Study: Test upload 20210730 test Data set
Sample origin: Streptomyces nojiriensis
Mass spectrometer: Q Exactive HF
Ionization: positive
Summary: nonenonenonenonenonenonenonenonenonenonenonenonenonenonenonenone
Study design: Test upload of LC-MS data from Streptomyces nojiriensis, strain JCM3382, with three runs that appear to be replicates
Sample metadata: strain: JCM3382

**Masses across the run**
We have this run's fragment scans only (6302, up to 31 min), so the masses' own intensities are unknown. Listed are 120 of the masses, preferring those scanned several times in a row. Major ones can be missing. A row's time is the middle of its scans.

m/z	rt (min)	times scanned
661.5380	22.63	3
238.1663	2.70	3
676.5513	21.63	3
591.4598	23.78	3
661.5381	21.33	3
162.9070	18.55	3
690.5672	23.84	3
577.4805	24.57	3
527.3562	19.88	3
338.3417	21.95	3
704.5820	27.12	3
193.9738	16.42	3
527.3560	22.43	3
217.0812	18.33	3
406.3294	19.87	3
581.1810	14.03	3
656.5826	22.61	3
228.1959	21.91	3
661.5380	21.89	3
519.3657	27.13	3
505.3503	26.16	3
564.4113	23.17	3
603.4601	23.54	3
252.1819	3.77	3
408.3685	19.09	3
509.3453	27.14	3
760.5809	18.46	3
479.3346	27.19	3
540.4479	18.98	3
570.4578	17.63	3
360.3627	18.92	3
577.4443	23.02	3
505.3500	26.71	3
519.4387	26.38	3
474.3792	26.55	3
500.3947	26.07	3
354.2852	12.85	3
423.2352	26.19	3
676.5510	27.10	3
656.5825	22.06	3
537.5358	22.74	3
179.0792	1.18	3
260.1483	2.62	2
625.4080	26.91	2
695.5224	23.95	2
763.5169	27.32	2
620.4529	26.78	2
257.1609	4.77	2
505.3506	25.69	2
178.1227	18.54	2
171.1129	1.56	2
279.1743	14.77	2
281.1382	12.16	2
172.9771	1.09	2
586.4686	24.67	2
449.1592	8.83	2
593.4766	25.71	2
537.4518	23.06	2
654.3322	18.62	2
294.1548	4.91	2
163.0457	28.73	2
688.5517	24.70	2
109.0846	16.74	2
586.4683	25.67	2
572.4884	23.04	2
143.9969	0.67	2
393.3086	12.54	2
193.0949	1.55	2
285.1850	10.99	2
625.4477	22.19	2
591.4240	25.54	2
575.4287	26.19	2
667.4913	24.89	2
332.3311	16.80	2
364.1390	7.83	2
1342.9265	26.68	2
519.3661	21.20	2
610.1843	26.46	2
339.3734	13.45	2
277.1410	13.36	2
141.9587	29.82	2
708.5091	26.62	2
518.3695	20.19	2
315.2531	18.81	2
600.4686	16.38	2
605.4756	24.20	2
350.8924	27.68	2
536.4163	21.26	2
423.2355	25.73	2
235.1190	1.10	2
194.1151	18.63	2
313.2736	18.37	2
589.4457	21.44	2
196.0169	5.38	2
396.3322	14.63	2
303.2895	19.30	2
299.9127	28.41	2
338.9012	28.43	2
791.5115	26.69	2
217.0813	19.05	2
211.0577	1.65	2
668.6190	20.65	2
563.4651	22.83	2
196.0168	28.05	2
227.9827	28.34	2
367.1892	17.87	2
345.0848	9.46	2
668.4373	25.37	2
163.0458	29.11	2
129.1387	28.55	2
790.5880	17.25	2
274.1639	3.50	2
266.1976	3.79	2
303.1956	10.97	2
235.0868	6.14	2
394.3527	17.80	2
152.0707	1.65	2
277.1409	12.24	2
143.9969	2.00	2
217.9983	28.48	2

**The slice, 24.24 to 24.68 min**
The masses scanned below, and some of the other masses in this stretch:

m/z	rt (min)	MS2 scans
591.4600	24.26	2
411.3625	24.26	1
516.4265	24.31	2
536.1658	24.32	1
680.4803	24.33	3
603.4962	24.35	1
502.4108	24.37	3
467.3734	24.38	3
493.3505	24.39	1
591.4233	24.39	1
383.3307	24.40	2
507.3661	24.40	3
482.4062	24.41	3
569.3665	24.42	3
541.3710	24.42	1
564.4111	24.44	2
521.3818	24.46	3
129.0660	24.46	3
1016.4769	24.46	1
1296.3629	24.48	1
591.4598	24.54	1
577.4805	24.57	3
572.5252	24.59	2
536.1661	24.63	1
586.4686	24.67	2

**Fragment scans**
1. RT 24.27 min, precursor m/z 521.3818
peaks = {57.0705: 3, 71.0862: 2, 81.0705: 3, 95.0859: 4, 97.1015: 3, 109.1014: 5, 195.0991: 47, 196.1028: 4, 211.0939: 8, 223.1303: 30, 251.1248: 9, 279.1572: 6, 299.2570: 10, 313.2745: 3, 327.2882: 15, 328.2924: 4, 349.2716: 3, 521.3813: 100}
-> Best ion formula, uncertain: C29H54NaO6+.
Annotated peaks:
- 521.3813 C29H54NaO6+ (precursor)
- 349.2716 C20H38NaO3+ (C9H16O3 lost)
- 313.2745 C19H37O3+
- 279.1572 C14H24NaO4+
- 223.1303 C11H20NaO3+
- 211.0939 C9H16NaO4+
- 195.0991 C9H16NaO3+
- 109.1014 C8H13+
- 97.1015 C7H13+
- 95.0859 C7H11+
- 81.0705 C6H9+
- 71.0862 C5H11+
- 57.0705 C4H9+

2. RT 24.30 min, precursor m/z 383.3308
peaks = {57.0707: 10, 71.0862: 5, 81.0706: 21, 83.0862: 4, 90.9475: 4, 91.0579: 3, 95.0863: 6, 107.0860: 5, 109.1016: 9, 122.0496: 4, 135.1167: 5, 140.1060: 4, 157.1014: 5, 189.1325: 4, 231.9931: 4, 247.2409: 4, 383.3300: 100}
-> Likely formula C27H42O ([M+H]+, ion C27H43O+). Confidence 0.87.
Annotated peaks:
- 383.3300 C27H43O+ (precursor)
- 157.1014 C12H13+
- 135.1167 C10H15+
- 109.1016 C8H13+
- 107.0860 C8H11+
- 95.0863 C7H11+
- 83.0862 C6H11+
- 81.0706 C6H9+
- 71.0862 C5H11+
- 57.0707 C4H9+
Chance of each structure for C27H42O [M+H]+:
- 3,5-cholestadien-7-one, CC(C)CCCC(C)C1CCC2C3C(=O)C=C4C=CCCC4(C)C3CCC12C, p=0.35
- CC(C)CCCC(C)C1CCC2C3C(C=O)=C4C=CCCC4(C)C3CCC12C, p=0.09
- CC(C)CCCC(C)C1CCC2C3=CC=C4CC(=O)CCC4(C)C3CCC21C, p=0.06
- none of these, p=0.50

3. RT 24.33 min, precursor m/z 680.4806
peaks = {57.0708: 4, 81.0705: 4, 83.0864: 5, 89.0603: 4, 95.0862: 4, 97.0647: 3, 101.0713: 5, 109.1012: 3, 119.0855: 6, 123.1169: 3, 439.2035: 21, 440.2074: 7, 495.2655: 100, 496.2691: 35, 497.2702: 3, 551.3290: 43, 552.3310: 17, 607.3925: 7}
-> [M+NH4]+ of C42H63O4P; a weak lead is Tris(2,4-di-tert-butylphenyl)phosphate, CC(C)(C)c1ccc(OP(=O)(Oc2ccc(C(C)(C)C)cc2C(C)(C)C)Oc2ccc(C(C)(C)C)cc2C(C)(C)C)c(C(C)(C)C)c1 or something close to it. Confidence 0.64.
Annotated peaks:
- 607.3925 C38H56O4P+ (C4H11N lost)
- 551.3290 C34H48O4P+ (C8H19N lost)
- 495.2655 C30H40O4P+ (C12H27N lost)
- 439.2035 C26H32O4P+
- 119.0855 C9H11+
- 83.0864 C6H11+
- 57.0708 C4H9+
Chance of each structure for C42H63O4P [M+NH4]+:
- Tris(2,4-di-tert-butylphenyl)phosphate, CC(C)(C)c1ccc(OP(=O)(Oc2ccc(C(C)(C)C)cc2C(C)(C)C)Oc2ccc(C(C)(C)C)cc2C(C)(C)C)c(C(C)(C)C)c1, p=0.42
- tris(3,5-ditert-butylphenyl) phosphate, CC(C)(C)c1cc(OP(=O)(Oc2cc(C(C)(C)C)cc(C(C)(C)C)c2)Oc2cc(C(C)(C)C)cc(C(C)(C)C)c2)cc(C(C)(C)C)c1, p=0.05
- none of these, p=0.53

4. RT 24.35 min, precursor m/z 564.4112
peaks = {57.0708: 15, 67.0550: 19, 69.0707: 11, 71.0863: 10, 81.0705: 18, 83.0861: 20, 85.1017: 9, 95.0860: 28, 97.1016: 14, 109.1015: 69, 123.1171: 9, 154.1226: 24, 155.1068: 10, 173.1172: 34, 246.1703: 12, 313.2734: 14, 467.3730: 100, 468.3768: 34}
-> Best ion formula, uncertain: C29H58NO9+. The call may need more than this one scan. Confidence 0.57.
Annotated peaks:
- 467.3730 C28H51O5+
- 313.2734 C19H37O3+
- 246.1703 C12H24NO4+
- 173.1172 C9H17O3+
- 155.1068 C9H15O2+
- 154.1226 C9H16NO+
- 123.1171 C9H15+
- 109.1015 C8H13+
- 97.1016 C7H13+
- 95.0860 C7H11+
- 85.1017 C6H13+
- 83.0861 C6H11+
- 81.0705 C6H9+
- 71.0863 C5H11+
- 69.0707 C5H9+
- 67.0550 C5H7+
- 57.0708 C4H9+

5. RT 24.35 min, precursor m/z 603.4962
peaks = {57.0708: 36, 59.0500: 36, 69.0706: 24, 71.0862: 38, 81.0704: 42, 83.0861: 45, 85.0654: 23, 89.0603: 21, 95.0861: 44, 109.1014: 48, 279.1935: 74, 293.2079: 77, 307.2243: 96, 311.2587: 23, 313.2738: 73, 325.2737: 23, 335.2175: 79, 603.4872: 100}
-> Fragments with one fitting formula: 109.1014 C8H13+, 95.0861 C7H11+, 89.0603 C4H9O2+, 85.0654 C5H9O+, 83.0861 C6H11+, 81.0704 C6H9+. Formula: undetermined. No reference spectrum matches.

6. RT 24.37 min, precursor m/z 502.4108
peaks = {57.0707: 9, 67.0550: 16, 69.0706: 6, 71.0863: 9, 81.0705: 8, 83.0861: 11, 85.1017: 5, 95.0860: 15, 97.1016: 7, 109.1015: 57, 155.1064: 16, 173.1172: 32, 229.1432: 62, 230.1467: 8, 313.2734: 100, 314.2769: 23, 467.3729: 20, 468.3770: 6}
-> Best ion formula, uncertain: C28H56NO6+.
Annotated peaks:
- 467.3729 C28H51O5+ (H2O + NH3 lost)
- 313.2734 C19H37O3+ (C9H19NO3 lost)
- 229.1432 C12H21O4+
- 173.1172 C9H17O3+
- 155.1064 C9H15O2+
- 109.1015 C8H13+
- 97.1016 C7H13+
- 95.0860 C7H11+
- 85.1017 C6H13+
- 83.0861 C6H11+
- 81.0705 C6H9+
- 71.0863 C5H11+
- 69.0706 C5H9+
- 67.0550 C5H7+
- 57.0707 C4H9+

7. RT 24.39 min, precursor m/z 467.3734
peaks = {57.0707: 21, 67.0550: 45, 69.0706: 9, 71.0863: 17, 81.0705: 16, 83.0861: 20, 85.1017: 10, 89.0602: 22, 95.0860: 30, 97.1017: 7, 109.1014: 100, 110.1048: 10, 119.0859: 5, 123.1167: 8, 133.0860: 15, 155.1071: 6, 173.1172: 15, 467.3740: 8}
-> Best ion formula, uncertain: C28H51O5+. Confidence 0.75.
Annotated peaks:
- 467.3740 C28H51O5+ (precursor)
- 173.1172 C9H17O3+
- 155.1071 C9H15O2+
- 123.1167 C9H15+
- 119.0859 C9H11+
- 109.1014 C8H13+
- 97.1017 C7H13+
- 95.0860 C7H11+
- 85.1017 C6H13+
- 83.0861 C6H11+
- 81.0705 C6H9+
- 71.0863 C5H11+
- 69.0706 C5H9+
- 67.0550 C5H7+
- 57.0707 C4H9+

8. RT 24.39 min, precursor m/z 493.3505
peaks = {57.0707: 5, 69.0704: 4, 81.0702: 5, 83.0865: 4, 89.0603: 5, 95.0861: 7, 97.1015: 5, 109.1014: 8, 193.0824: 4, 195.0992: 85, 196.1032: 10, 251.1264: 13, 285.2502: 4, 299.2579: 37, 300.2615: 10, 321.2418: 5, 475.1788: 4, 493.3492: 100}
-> Best ion formula, uncertain: C27H50NaO6+.
Annotated peaks:
- 493.3492 C27H50NaO6+ (precursor)
- 299.2579 C18H35O3+ (C9H15NaO3 lost)
- 251.1264 C12H20NaO4+
- 195.0992 C9H16NaO3+
- 109.1014 C8H13+
- 97.1015 C7H13+
- 95.0861 C7H11+
- 83.0865 C6H11+
- 81.0702 C6H9+
- 69.0704 C5H9+
- 57.0707 C4H9+

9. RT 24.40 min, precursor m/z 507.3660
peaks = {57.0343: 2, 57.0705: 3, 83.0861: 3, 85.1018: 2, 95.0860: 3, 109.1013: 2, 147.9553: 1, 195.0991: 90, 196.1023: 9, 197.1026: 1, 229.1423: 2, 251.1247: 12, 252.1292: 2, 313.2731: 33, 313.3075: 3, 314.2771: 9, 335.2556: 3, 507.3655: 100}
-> Best ion formula, uncertain: C28H52NaO6+.
Annotated peaks:
- 507.3655 C28H52NaO6+ (precursor)
- 195.0991 C9H16NaO3+

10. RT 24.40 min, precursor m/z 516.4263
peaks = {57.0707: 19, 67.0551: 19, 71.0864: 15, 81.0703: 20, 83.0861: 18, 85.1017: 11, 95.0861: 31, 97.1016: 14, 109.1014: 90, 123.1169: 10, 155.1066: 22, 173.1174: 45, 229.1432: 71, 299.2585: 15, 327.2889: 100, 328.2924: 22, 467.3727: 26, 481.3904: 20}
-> Ion formula C29H58NO6+; adduct and structure open. Confidence 1.00.
Annotated peaks:
- 481.3904 C29H53O5+ (H2O + NH3 lost)
- 299.2585 C18H35O3+
- 229.1432 C12H21O4+
- 173.1174 C9H17O3+
- 155.1066 C9H15O2+
- 123.1169 C9H15+
- 109.1014 C8H13+
- 97.1016 C7H13+
- 95.0861 C7H11+
- 85.1017 C6H13+
- 83.0861 C6H11+
- 81.0703 C6H9+
- 71.0864 C5H11+
- 67.0551 C5H7+
- 57.0707 C4H9+

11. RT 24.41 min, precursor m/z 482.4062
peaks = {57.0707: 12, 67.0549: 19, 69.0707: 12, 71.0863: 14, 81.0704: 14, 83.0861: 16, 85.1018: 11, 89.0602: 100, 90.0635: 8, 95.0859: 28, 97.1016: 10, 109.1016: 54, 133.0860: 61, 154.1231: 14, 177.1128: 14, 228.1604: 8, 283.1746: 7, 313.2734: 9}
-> Likely formula C25H52O7 ([M+NH4]+, ion C25H56NO7+). A better scan would help confirm this. Confidence 0.81.
Annotated peaks:
- 228.1604 C12H22NO3+
- 154.1231 C9H16NO+
- 109.1016 C8H13+
- 97.1016 C7H13+
- 95.0859 C7H11+
- 85.1018 C6H13+
- 83.0861 C6H11+
- 81.0704 C6H9+
- 71.0863 C5H11+
- 69.0707 C5H9+
- 67.0549 C5H7+
- 57.0707 C4H9+
Chance of each structure for C25H52O7 [M+NH4]+:
- CCCCCCCCCCCCCOCCOCCOCCOCCOCCOCCO, p=0.17
- CCCCCCCCCCCC(C)OCCOCCOCCOCCOCCOCCO (in silico), p=0.10
- CC(C)CCCCCCCCCCOCCOCCOCCOCCOCCOCCO, p=0.03
- none of these, p=0.70

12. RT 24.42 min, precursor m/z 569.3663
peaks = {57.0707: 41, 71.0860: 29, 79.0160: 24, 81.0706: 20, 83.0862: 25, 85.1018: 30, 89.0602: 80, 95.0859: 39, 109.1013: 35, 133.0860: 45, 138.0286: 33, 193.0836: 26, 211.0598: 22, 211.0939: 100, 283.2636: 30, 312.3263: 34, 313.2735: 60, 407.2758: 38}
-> Fragments with one fitting formula: 133.0860 C6H13O3+, 109.1013 C8H13+, 95.0859 C7H11+, 89.0602 C4H9O2+, 85.1018 C6H13+, 83.0862 C6H11+, 71.0860 C5H11+. Formula: undetermined. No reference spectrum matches.

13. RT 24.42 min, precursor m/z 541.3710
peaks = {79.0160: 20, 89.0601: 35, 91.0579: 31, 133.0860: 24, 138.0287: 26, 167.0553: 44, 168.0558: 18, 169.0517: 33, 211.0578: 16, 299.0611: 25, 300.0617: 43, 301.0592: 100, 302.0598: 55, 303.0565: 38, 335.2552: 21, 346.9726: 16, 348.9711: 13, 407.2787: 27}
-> Fragments with one fitting formula: 169.0517 C9H5N4+, 133.0860 C6H13O3+, 89.0601 C4H9O2+. Formula: undetermined. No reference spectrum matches.

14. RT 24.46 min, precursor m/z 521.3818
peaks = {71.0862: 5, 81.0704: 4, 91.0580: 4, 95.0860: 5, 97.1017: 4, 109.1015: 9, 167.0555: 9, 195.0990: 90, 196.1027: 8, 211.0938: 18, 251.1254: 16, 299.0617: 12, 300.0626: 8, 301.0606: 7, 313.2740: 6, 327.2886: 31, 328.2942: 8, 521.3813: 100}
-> Best ion formula, uncertain: C29H54NaO6+.
Annotated peaks:
- 521.3813 C29H54NaO6+ (precursor)
- 313.2740 C19H37O3+
- 251.1254 C12H20NaO4+
- 211.0938 C9H16NaO4+
- 195.0990 C9H16NaO3+
- 167.0555 C5H11O6+
- 109.1015 C8H13+
- 97.1017 C7H13+
- 95.0860 C7H11+
- 81.0704 C6H9+
- 71.0862 C5H11+

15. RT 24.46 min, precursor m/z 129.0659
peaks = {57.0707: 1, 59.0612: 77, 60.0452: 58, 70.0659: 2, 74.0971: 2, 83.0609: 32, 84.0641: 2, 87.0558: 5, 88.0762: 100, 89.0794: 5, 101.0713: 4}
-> Ion formula C5H9N2O2+; adduct and structure open. Confidence 0.99.
Annotated peaks:
- 87.0558 C3H7N2O+ (C2H2O lost)
- 83.0609 C4H7N2+ (CH2O2 lost)
- 60.0452 C2H6NO+ (C3H3NO lost)
- 59.0612 C2H7N2+ (C3H2O2 lost)

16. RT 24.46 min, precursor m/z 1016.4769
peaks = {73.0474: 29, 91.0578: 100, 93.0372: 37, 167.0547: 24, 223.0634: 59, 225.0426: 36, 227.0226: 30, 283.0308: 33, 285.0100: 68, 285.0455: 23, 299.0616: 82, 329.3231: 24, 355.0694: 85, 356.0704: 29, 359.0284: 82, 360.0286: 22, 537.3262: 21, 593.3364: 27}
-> Likely siloxane background ion. Confidence 0.95.

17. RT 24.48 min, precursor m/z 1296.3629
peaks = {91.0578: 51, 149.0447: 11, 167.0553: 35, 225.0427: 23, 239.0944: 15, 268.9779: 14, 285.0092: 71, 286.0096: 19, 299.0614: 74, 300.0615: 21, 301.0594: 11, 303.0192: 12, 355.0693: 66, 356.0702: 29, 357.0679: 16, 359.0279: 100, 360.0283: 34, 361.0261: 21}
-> Likely siloxane background ion. Confidence 0.95.

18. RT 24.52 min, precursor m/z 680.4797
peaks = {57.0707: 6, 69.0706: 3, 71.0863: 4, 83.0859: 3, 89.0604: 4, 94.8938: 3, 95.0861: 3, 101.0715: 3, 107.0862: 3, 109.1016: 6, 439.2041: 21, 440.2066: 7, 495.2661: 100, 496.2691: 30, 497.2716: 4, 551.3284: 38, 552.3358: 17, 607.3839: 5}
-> [M+NH4]+ of C42H63O4P; a weak lead is Tris(2,4-di-tert-butylphenyl)phosphate, CC(C)(C)c1ccc(OP(=O)(Oc2ccc(C(C)(C)C)cc2C(C)(C)C)Oc2ccc(C(C)(C)C)cc2C(C)(C)C)c(C(C)(C)C)c1 or something close to it. Confidence 0.64.
Annotated peaks:
- 551.3284 C34H48O4P+ (C8H19N lost)
- 495.2661 C30H40O4P+ (C12H27N lost)
- 439.2041 C26H32O4P+
- 109.1016 C8H13+
- 71.0863 C5H11+
- 57.0707 C4H9+
Chance of each structure for C42H63O4P [M+NH4]+:
- Tris(2,4-di-tert-butylphenyl)phosphate, CC(C)(C)c1ccc(OP(=O)(Oc2ccc(C(C)(C)C)cc2C(C)(C)C)Oc2ccc(C(C)(C)C)cc2C(C)(C)C)c(C(C)(C)C)c1, p=0.43
- tris(3,5-ditert-butylphenyl) phosphate, CC(C)(C)c1cc(OP(=O)(Oc2cc(C(C)(C)C)cc(C(C)(C)C)c2)Oc2cc(C(C)(C)C)cc(C(C)(C)C)c2)cc(C(C)(C)C)c1, p=0.05
- none of these, p=0.52

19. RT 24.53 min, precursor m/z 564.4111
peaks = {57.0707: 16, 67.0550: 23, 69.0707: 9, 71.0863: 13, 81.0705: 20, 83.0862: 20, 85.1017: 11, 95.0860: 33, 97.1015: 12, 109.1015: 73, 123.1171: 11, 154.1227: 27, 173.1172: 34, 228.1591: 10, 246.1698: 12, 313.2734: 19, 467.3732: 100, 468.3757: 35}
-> Fragments with one fitting formula: 173.1172 C9H17O3+, 154.1227 C9H16NO+, 123.1171 C9H15+, 109.1015 C8H13+, 97.1015 C7H13+, 95.0860 C7H11+, 85.1017 C6H13+, 81.0705 C6H9+. Formula: undetermined. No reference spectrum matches.

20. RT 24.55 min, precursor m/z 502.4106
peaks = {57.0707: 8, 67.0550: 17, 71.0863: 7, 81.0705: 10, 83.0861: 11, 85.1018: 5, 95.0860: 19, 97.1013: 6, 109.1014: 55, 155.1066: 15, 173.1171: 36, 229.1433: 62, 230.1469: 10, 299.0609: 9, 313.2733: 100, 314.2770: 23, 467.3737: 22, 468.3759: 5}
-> Ion formula C28H56NO6+; adduct and structure open. Confidence 1.00. Likely class: Glycerolipids.
Annotated peaks:
- 467.3737 C28H51O5+ (H2O + NH3 lost)
- 229.1433 C12H21O4+
- 173.1171 C9H17O3+
- 155.1066 C9H15O2+
- 109.1014 C8H13+
- 97.1013 C7H13+
- 95.0860 C7H11+
- 85.1018 C6H13+
- 83.0861 C6H11+
- 81.0705 C6H9+
- 71.0863 C5H11+
- 67.0550 C5H7+
- 57.0707 C4H9+

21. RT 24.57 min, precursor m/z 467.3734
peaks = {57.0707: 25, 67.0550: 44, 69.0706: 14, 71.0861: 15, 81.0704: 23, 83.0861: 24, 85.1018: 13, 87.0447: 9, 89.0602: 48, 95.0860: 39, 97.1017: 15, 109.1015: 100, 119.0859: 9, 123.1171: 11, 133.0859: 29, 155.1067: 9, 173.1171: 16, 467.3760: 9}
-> Best ion formula, uncertain: C28H51O5+. Confidence 0.75.
Annotated peaks:
- 467.3760 C28H51O5+ (precursor)
- 173.1171 C9H17O3+
- 155.1067 C9H15O2+
- 123.1171 C9H15+
- 119.0859 C9H11+
- 109.1015 C8H13+
- 97.1017 C7H13+
- 95.0860 C7H11+
- 87.0447 C4H7O2+
- 85.1018 C6H13+
- 83.0861 C6H11+
- 81.0704 C6H9+
- 71.0861 C5H11+
- 69.0706 C5H9+
- 67.0550 C5H7+
- 57.0707 C4H9+

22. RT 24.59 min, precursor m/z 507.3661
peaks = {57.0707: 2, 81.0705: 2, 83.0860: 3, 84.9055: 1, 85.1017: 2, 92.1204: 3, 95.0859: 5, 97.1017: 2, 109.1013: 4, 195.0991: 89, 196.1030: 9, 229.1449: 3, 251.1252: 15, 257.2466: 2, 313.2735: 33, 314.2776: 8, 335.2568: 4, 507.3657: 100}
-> Best ion formula, uncertain: C28H52NaO6+.
Annotated peaks:
- 507.3657 C28H52NaO6+ (precursor)
- 335.2568 C19H36NaO3+ (C9H16O3 lost)
- 313.2735 C19H37O3+ (C9H15NaO3 lost)
- 251.1252 C12H20NaO4+
- 195.0991 C9H16NaO3+
- 109.1013 C8H13+
- 95.0859 C7H11+

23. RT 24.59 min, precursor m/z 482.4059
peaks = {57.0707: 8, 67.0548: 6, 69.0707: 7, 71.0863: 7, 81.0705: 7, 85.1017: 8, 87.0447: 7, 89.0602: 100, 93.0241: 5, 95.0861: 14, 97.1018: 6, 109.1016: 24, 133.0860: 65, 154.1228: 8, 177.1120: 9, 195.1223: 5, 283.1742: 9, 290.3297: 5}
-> Likely formula C25H52O7 ([M+NH4]+, ion C25H56NO7+). Confidence 0.89. Likely class: Organooxygen compounds.
Annotated peaks:
- 195.1223 C8H19O5+
- 154.1228 C9H16NO+
- 109.1016 C8H13+
- 97.1018 C7H13+
- 95.0861 C7H11+
- 87.0447 C4H7O2+
- 85.1017 C6H13+
- 81.0705 C6H9+
- 71.0863 C5H11+
- 69.0707 C5H9+
- 67.0548 C5H7+
- 57.0707 C4H9+
Chance of each structure for C25H52O7 [M+NH4]+:
- CCCCCCCCCCCCCOCCOCCOCCOCCOCCOCCO, p=0.21
- CCCCCCCCCCCC(C)OCCOCCOCCOCCOCCOCCO (in silico), p=0.12
- CC(C)CCCCCCCCCCOCCOCCOCCOCCOCCOCCO, p=0.03
- none of these, p=0.64

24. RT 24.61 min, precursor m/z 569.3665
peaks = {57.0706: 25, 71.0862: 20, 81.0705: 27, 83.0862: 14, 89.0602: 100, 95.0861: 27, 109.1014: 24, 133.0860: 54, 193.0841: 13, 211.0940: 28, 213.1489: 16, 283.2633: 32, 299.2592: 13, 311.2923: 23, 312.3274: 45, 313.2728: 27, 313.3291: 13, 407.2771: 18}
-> Fragments with one fitting formula: 133.0860 C6H13O3+, 109.1014 C8H13+, 95.0861 C7H11+, 89.0602 C4H9O2+, 83.0862 C6H11+, 81.0705 C6H9+. Formula: undetermined. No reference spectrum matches.

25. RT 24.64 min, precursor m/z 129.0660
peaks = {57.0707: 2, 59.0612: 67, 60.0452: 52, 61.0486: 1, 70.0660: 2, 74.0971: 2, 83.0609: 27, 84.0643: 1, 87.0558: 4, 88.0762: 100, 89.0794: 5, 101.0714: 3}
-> Ion formula C5H9N2O2+; adduct and structure open. Confidence 0.99.
Annotated peaks:
- 87.0558 C3H7N2O+ (C2H2O lost)
- 83.0609 C4H7N2+ (CH2O2 lost)
- 60.0452 C2H6NO+ (C3H3NO lost)
- 59.0612 C2H7N2+ (C3H2O2 lost)

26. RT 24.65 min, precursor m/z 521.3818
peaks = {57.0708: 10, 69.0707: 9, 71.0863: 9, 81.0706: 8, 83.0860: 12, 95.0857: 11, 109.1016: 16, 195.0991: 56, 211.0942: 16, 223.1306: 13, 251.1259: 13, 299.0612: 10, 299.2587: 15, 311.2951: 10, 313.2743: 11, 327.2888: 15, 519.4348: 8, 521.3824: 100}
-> Fragments with one fitting formula: 109.1016 C8H13+, 95.0857 C7H11+, 83.0860 C6H11+. Formula: undetermined. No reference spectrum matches.

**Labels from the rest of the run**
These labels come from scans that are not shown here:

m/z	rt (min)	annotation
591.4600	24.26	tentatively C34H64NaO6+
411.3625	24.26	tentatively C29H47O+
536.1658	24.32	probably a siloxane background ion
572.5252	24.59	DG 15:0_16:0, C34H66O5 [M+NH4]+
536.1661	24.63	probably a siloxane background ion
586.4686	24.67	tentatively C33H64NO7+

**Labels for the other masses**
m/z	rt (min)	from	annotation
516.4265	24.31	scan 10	C29H58NO6+
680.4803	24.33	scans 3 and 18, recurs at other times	tentatively Tris(2,4-di-tert-butylphenyl)phosphate or an isomer, C42H63O4P [M+NH4]+, usually a lab contaminant (perhaps background, or a peak's tail)
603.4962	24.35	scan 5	unlabelled
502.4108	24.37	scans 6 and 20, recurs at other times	tentatively C28H56NO6+ (perhaps background, or a peak's tail)
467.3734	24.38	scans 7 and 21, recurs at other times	tentatively C28H51O5+ (perhaps background, or a peak's tail)
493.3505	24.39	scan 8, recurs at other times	tentatively C27H50NaO6+ (perhaps background, or a peak's tail)
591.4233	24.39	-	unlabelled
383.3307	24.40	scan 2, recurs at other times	probably C27H42O [M+H]+ (perhaps background, or a peak's tail)
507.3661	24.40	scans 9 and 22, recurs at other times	tentatively C28H52NaO6+ (perhaps background, or a peak's tail)
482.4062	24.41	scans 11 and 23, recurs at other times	probably C25H52O7 [M+NH4]+ (perhaps background, or a peak's tail)
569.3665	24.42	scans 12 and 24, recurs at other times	unlabelled (perhaps background, or a peak's tail)
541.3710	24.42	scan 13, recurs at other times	unlabelled (perhaps background, or a peak's tail)
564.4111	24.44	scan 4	tentatively C29H58NO9+
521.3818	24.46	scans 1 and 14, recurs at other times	tentatively C29H54NaO6+ (perhaps background, or a peak's tail)
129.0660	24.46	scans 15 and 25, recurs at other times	C5H9N2O2+ (perhaps background, or a peak's tail)
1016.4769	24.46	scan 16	probably a siloxane background ion
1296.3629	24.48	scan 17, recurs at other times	probably a siloxane background ion (perhaps background, or a peak's tail)
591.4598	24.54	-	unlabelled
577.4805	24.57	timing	probably [M+Na]+ of the molecule that gives 572.5252 (DG 15:0_16:0)

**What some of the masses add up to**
- At 24.59 min, 2 masses probably come from one molecule, DG 15:0_16:0 (C34H66O5): 572.5252 [M+NH4]+ and 577.4805 [M+Na]+.